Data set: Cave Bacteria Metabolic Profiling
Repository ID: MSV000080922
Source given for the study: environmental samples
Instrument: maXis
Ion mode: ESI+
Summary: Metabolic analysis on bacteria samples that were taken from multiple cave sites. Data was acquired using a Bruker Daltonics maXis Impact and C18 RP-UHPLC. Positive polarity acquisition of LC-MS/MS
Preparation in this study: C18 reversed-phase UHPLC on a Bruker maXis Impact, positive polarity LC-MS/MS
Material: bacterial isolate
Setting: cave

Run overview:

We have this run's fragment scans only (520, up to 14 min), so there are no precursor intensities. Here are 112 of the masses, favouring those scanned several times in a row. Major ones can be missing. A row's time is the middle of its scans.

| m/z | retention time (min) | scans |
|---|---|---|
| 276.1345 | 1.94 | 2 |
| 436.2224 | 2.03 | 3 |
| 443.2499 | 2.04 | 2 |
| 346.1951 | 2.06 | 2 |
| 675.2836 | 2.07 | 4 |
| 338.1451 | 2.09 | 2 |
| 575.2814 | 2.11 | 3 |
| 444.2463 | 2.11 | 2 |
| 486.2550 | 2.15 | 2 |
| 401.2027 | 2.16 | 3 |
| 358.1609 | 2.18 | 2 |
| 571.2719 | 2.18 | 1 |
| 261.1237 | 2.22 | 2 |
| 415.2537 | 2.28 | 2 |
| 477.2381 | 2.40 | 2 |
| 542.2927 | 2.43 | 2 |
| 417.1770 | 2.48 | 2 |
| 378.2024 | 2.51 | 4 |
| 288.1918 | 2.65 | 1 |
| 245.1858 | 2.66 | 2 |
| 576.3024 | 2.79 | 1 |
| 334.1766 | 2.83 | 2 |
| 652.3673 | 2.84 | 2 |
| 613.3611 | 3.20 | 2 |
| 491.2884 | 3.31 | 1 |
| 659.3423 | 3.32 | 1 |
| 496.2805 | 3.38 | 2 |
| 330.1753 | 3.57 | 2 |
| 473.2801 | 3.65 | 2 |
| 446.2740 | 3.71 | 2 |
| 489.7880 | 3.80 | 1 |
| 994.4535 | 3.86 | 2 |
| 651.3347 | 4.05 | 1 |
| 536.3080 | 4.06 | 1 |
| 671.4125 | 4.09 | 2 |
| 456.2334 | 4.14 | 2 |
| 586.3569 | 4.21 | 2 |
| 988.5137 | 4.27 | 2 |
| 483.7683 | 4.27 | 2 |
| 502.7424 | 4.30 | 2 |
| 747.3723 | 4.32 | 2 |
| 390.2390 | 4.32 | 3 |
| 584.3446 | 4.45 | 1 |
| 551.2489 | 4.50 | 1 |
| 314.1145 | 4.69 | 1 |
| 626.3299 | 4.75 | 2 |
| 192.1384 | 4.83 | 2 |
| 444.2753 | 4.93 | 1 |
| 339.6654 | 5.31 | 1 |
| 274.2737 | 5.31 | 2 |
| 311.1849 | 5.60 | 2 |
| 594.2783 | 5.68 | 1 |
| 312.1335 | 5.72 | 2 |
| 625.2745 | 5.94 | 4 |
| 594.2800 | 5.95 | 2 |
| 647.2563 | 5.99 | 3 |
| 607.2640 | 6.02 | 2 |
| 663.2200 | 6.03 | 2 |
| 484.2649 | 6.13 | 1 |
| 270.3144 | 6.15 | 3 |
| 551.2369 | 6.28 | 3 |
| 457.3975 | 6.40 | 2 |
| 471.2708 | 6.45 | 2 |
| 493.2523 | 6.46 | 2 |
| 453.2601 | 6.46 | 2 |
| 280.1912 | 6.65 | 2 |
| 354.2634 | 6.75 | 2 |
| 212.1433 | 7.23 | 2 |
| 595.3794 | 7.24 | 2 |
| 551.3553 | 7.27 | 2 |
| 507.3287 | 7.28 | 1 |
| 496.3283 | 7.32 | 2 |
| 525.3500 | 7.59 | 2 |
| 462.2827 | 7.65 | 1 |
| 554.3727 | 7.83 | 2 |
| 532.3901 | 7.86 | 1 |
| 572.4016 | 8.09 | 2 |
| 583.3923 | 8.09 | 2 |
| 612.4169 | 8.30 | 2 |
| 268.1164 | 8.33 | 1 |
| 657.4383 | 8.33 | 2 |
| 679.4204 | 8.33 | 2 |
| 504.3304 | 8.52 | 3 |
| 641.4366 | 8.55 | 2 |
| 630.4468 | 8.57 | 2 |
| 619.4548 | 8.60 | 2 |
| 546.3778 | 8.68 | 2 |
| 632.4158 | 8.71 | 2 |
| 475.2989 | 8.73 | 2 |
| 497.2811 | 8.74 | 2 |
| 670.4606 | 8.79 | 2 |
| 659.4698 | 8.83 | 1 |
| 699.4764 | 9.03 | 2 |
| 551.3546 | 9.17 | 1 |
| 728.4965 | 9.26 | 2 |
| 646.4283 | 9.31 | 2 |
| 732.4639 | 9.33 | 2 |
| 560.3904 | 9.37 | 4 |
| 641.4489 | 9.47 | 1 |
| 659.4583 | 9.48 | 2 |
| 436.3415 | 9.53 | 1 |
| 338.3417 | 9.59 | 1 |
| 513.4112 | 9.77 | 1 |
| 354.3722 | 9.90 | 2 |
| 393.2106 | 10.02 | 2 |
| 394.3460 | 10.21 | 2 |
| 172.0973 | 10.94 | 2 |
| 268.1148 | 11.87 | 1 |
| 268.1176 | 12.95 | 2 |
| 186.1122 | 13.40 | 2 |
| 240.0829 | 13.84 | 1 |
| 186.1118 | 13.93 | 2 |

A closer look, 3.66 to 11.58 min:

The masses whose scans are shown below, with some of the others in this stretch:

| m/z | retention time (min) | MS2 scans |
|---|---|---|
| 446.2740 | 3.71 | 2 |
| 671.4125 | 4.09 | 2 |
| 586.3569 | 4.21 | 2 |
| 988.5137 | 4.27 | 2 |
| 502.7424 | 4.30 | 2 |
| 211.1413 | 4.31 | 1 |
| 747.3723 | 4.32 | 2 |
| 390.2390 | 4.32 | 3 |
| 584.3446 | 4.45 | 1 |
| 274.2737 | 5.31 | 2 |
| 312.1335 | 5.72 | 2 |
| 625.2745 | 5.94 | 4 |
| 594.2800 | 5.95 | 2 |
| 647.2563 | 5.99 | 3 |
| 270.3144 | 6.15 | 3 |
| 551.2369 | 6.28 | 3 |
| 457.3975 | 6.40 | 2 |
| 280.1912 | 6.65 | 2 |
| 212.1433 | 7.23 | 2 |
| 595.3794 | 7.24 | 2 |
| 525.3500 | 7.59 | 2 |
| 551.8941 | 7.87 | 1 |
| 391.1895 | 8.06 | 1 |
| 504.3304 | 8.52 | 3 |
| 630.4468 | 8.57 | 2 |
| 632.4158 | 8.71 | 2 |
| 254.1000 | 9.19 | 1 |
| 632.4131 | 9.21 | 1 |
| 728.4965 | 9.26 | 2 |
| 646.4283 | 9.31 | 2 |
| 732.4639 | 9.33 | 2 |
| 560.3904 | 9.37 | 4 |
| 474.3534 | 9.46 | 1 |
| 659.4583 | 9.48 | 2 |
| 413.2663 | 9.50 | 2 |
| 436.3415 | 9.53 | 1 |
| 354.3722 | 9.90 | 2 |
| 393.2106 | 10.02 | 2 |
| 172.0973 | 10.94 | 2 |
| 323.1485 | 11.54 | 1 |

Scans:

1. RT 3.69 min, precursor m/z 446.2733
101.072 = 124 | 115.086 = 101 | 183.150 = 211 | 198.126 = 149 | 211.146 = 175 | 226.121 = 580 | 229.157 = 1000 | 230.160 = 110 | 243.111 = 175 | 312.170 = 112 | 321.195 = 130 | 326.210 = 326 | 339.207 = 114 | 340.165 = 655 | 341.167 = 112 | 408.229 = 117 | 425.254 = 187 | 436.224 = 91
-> Small ions: 115.086 C5H11N2O+, 101.072 C4H9N2O+. Formula: undetermined. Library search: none.

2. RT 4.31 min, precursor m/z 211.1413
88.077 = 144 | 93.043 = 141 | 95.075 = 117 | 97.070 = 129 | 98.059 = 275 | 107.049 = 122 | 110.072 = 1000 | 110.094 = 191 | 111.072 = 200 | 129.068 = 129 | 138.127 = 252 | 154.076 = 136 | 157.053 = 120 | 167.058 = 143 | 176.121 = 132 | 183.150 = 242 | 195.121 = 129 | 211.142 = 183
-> [M+H]+ of C11H18N2O2; a weak lead is Cyclo(proline-leucine), CC(C)CC1NC(=O)C2CCCN2C1=O or something close to it. A better scan would help confirm this.
Possible structures for C11H18N2O2 [M+H]+ (probability): Cyclo(proline-leucine), CC(C)CC1NC(=O)C2CCCN2C1=O (0.40); none of these (0.60)
Peak assignments: 88.077: C4H10NO+ (C7H9NO lost); 93.043: C5H5N2+ (C6H14O2 lost); 98.059: C5H8NO+ (C6H11NO lost); 107.049: C7H7O+ (C4H12N2O lost); 129.068: C5H9N2O2+ (C6H10 lost); 138.127: C9H16N+ (C2H3NO2 lost); 183.150: C10H19N2O+ (CO lost); 211.142: C11H19N2O2+ (precursor)

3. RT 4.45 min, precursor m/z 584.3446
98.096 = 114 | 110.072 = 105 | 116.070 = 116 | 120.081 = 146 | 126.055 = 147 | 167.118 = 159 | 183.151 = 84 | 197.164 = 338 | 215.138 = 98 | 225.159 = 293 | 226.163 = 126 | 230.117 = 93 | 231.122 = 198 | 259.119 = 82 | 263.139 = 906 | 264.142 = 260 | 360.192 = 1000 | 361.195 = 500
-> C31H46N5O6+; most likely C31H45N5O6 as [M+H]+. No structure assigned. A better scan would help confirm this.
Peak assignments: 98.096: C6H12N+; 110.072: C5H8N3+; 116.070: C5H10NO2+; 120.081: C8H10N+; 126.055: C6H8NO2+; 167.118: C9H15N2O+; 183.151: C10H19N2O+; 225.159: C12H21N2O2+; 230.117: C14H16NO2+; 263.139: C14H19N2O3+

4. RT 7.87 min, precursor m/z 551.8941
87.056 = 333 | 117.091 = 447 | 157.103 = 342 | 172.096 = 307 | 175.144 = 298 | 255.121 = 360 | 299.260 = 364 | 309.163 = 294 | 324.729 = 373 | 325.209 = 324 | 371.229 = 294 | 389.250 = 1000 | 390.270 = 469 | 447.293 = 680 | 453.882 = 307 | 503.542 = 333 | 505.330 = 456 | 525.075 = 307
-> Small ions: 87.056 C3H7N2O+. Formula: undetermined. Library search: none.

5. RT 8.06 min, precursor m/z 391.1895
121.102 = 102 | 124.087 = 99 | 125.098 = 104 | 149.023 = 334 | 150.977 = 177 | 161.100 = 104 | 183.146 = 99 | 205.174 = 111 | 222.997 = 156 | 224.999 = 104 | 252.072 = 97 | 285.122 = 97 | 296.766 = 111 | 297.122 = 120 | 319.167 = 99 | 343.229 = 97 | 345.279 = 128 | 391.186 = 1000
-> Small ions: 121.102 C9H13+. Formula: undetermined. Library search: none.

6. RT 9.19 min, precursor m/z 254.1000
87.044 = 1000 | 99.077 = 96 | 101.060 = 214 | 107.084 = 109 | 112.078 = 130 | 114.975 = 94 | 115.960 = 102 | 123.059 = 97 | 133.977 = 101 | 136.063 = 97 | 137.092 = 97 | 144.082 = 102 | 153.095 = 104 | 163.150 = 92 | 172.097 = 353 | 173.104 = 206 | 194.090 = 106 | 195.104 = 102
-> Small ions: 87.044 C4H7O2+. Formula: undetermined. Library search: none.

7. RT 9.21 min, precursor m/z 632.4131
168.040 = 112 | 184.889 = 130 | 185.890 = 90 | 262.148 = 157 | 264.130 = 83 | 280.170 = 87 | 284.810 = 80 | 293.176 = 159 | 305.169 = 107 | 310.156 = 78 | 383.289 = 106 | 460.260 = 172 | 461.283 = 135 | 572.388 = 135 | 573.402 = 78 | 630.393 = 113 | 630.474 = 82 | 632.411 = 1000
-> Ion formula probably C34H59NNaO8+. Another ion of the same compound would help confirm this.
Peak assignments: 168.040: C9H7NNaO+; 293.176: C17H25O4+; 305.169: C16H26NaO4+; 383.289: C24H40NaO2+; 461.283: C25H42NaO6+ (C9H17NO2 lost); 572.388: C32H55NNaO6+ (C2H4O2 lost); 632.411: C34H59NNaO8+ (precursor)

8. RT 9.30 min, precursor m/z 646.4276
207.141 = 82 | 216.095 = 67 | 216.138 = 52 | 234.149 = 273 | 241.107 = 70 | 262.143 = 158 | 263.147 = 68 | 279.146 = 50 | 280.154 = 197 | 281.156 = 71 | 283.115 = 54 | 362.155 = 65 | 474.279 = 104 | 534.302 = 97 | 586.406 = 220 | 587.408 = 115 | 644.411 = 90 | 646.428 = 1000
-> Ion formula probably C35H61NNaO8+. A better scan would help confirm this.
Peak assignments: 279.146: C12H23O7+; 362.155: C17H25NNaO6+; 474.279: C25H41NNaO6+ (C10H20O2 lost); 534.302: C27H45NNaO8+ (C8H16 lost); 586.406: C33H57NNaO6+ (C2H4O2 lost); 646.428: C35H61NNaO8+ (precursor)

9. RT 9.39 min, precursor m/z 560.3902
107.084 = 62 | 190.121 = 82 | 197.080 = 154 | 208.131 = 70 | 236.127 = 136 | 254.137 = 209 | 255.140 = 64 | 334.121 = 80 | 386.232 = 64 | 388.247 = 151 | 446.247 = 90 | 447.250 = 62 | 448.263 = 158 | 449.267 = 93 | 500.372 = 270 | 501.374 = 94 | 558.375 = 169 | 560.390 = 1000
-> C31H55NNaO6+; most likely C31H55NO6 as [M+Na]+. No structure assigned.
Peak assignments: 208.131: C10H19NNaO2+; 386.232: C21H33NNaO4+ (C10H22O2 lost); 388.247: C21H35NNaO4+ (C10H20O2 lost); 446.247: C23H37NNaO6+ (C8H18 lost); 448.263: C23H39NNaO6+ (C8H16 lost); 500.372: C29H51NNaO4+ (C2H4O2 lost); 560.390: C31H55NNaO6+ (precursor)

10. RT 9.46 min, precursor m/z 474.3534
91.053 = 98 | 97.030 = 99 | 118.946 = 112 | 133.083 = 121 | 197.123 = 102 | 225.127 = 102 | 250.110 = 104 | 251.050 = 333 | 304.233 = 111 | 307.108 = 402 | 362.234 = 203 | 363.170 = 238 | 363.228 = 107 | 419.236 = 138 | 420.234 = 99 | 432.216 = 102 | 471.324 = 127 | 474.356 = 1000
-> Small ions: 97.030 C5H5O2+. Formula: undetermined. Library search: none.

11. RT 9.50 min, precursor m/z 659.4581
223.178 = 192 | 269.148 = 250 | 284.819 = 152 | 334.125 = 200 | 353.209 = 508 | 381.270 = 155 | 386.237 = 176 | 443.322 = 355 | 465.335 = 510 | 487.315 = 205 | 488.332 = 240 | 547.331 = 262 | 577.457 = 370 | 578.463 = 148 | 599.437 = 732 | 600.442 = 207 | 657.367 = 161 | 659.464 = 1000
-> C36H64N2NaO7+; most likely C36H64N2O7 as [M+Na]+. No structure assigned. A better scan would help confirm this.
Peak assignments: 223.178: C11H24N2NaO+; 381.270: C19H38N2NaO4+; 487.315: C26H44N2NaO5+ (C10H20O2 lost); 547.331: C28H48N2NaO7+ (C8H16 lost); 599.437: C34H60N2NaO5+ (C2H4O2 lost); 659.464: C36H64N2NaO7+ (precursor)

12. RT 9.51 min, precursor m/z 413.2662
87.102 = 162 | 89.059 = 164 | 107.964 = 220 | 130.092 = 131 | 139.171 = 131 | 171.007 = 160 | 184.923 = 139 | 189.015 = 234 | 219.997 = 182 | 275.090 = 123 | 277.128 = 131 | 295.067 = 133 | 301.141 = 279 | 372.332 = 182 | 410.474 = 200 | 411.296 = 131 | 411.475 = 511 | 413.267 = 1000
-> Composition C24H38NaO4+; not identified further. A better scan would help confirm this. Some main peaks are unassigned, so the spectrum may be mixed.

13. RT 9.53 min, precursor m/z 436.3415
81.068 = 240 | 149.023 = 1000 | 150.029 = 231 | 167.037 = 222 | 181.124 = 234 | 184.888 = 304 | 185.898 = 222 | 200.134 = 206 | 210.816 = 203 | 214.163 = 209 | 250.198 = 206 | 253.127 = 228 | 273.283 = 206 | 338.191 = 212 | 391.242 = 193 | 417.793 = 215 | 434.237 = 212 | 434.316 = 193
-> Ion formula probably C26H46NO4+. Some main peaks are unassigned, so the spectrum may be mixed.

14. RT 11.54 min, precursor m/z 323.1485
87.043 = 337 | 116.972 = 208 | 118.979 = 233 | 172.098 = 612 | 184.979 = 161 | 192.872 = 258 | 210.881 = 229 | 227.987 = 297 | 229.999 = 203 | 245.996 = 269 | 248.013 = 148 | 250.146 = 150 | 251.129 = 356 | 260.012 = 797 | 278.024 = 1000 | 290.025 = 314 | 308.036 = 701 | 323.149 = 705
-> Small ions: 87.043 C4H7O2+. Formula: undetermined. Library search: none.

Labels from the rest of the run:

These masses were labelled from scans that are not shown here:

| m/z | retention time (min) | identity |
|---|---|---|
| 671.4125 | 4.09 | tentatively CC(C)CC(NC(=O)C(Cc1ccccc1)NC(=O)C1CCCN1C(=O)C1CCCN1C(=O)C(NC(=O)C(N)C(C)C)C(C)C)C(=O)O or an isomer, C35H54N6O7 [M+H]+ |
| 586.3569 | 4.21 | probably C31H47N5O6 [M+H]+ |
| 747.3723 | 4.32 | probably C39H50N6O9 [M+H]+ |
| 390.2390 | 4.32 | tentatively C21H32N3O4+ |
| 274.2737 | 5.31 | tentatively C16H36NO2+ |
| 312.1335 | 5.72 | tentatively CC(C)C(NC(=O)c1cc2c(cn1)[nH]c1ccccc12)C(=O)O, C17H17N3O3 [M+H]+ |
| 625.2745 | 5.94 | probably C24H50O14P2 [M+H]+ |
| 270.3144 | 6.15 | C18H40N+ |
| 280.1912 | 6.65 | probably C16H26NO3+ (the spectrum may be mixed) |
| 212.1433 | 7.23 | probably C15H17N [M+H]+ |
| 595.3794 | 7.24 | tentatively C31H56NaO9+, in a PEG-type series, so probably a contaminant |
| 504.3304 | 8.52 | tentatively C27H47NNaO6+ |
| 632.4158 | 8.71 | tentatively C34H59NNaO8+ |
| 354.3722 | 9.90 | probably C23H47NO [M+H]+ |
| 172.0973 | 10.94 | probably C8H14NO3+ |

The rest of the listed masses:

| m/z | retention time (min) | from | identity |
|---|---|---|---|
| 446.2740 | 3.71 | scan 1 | unassigned |
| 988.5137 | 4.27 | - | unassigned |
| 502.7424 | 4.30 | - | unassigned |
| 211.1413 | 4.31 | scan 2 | tentatively Cyclo(proline-leucine) or an isomer, C11H18N2O2 [M+H]+ |
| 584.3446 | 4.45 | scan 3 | probably C31H45N5O6 [M+H]+ |
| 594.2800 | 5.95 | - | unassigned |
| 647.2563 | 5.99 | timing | probably [M+Na]+ of the molecule that gives 625.2745 (C24H50O14P2) |
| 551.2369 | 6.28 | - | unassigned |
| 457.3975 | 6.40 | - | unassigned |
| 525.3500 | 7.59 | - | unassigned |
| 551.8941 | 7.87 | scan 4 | unassigned |
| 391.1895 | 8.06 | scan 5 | unassigned |
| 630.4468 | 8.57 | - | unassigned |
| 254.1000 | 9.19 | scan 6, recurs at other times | unassigned (perhaps background, or a peak's tail) |
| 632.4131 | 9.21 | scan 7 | tentatively C34H59NNaO8+ |
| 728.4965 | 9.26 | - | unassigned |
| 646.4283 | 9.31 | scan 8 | tentatively C35H61NNaO8+ |
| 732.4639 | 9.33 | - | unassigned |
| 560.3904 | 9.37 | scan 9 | probably C31H55NO6 [M+Na]+ |
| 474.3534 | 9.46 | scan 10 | unassigned |
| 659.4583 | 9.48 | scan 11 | probably C36H64N2O7 [M+Na]+ |
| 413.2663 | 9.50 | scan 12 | probably C24H38NaO4+ (the spectrum may be mixed) |
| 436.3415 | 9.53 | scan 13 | tentatively C26H46NO4+ (the spectrum may be mixed) |
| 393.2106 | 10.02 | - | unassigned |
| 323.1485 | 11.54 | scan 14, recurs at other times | unassigned (perhaps background, or a peak's tail) |

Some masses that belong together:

- At 5.94 min, 2 masses probably come from one molecule, C24H50O14P2: 625.2745 [M+H]+ and 647.2563 [M+Na]+.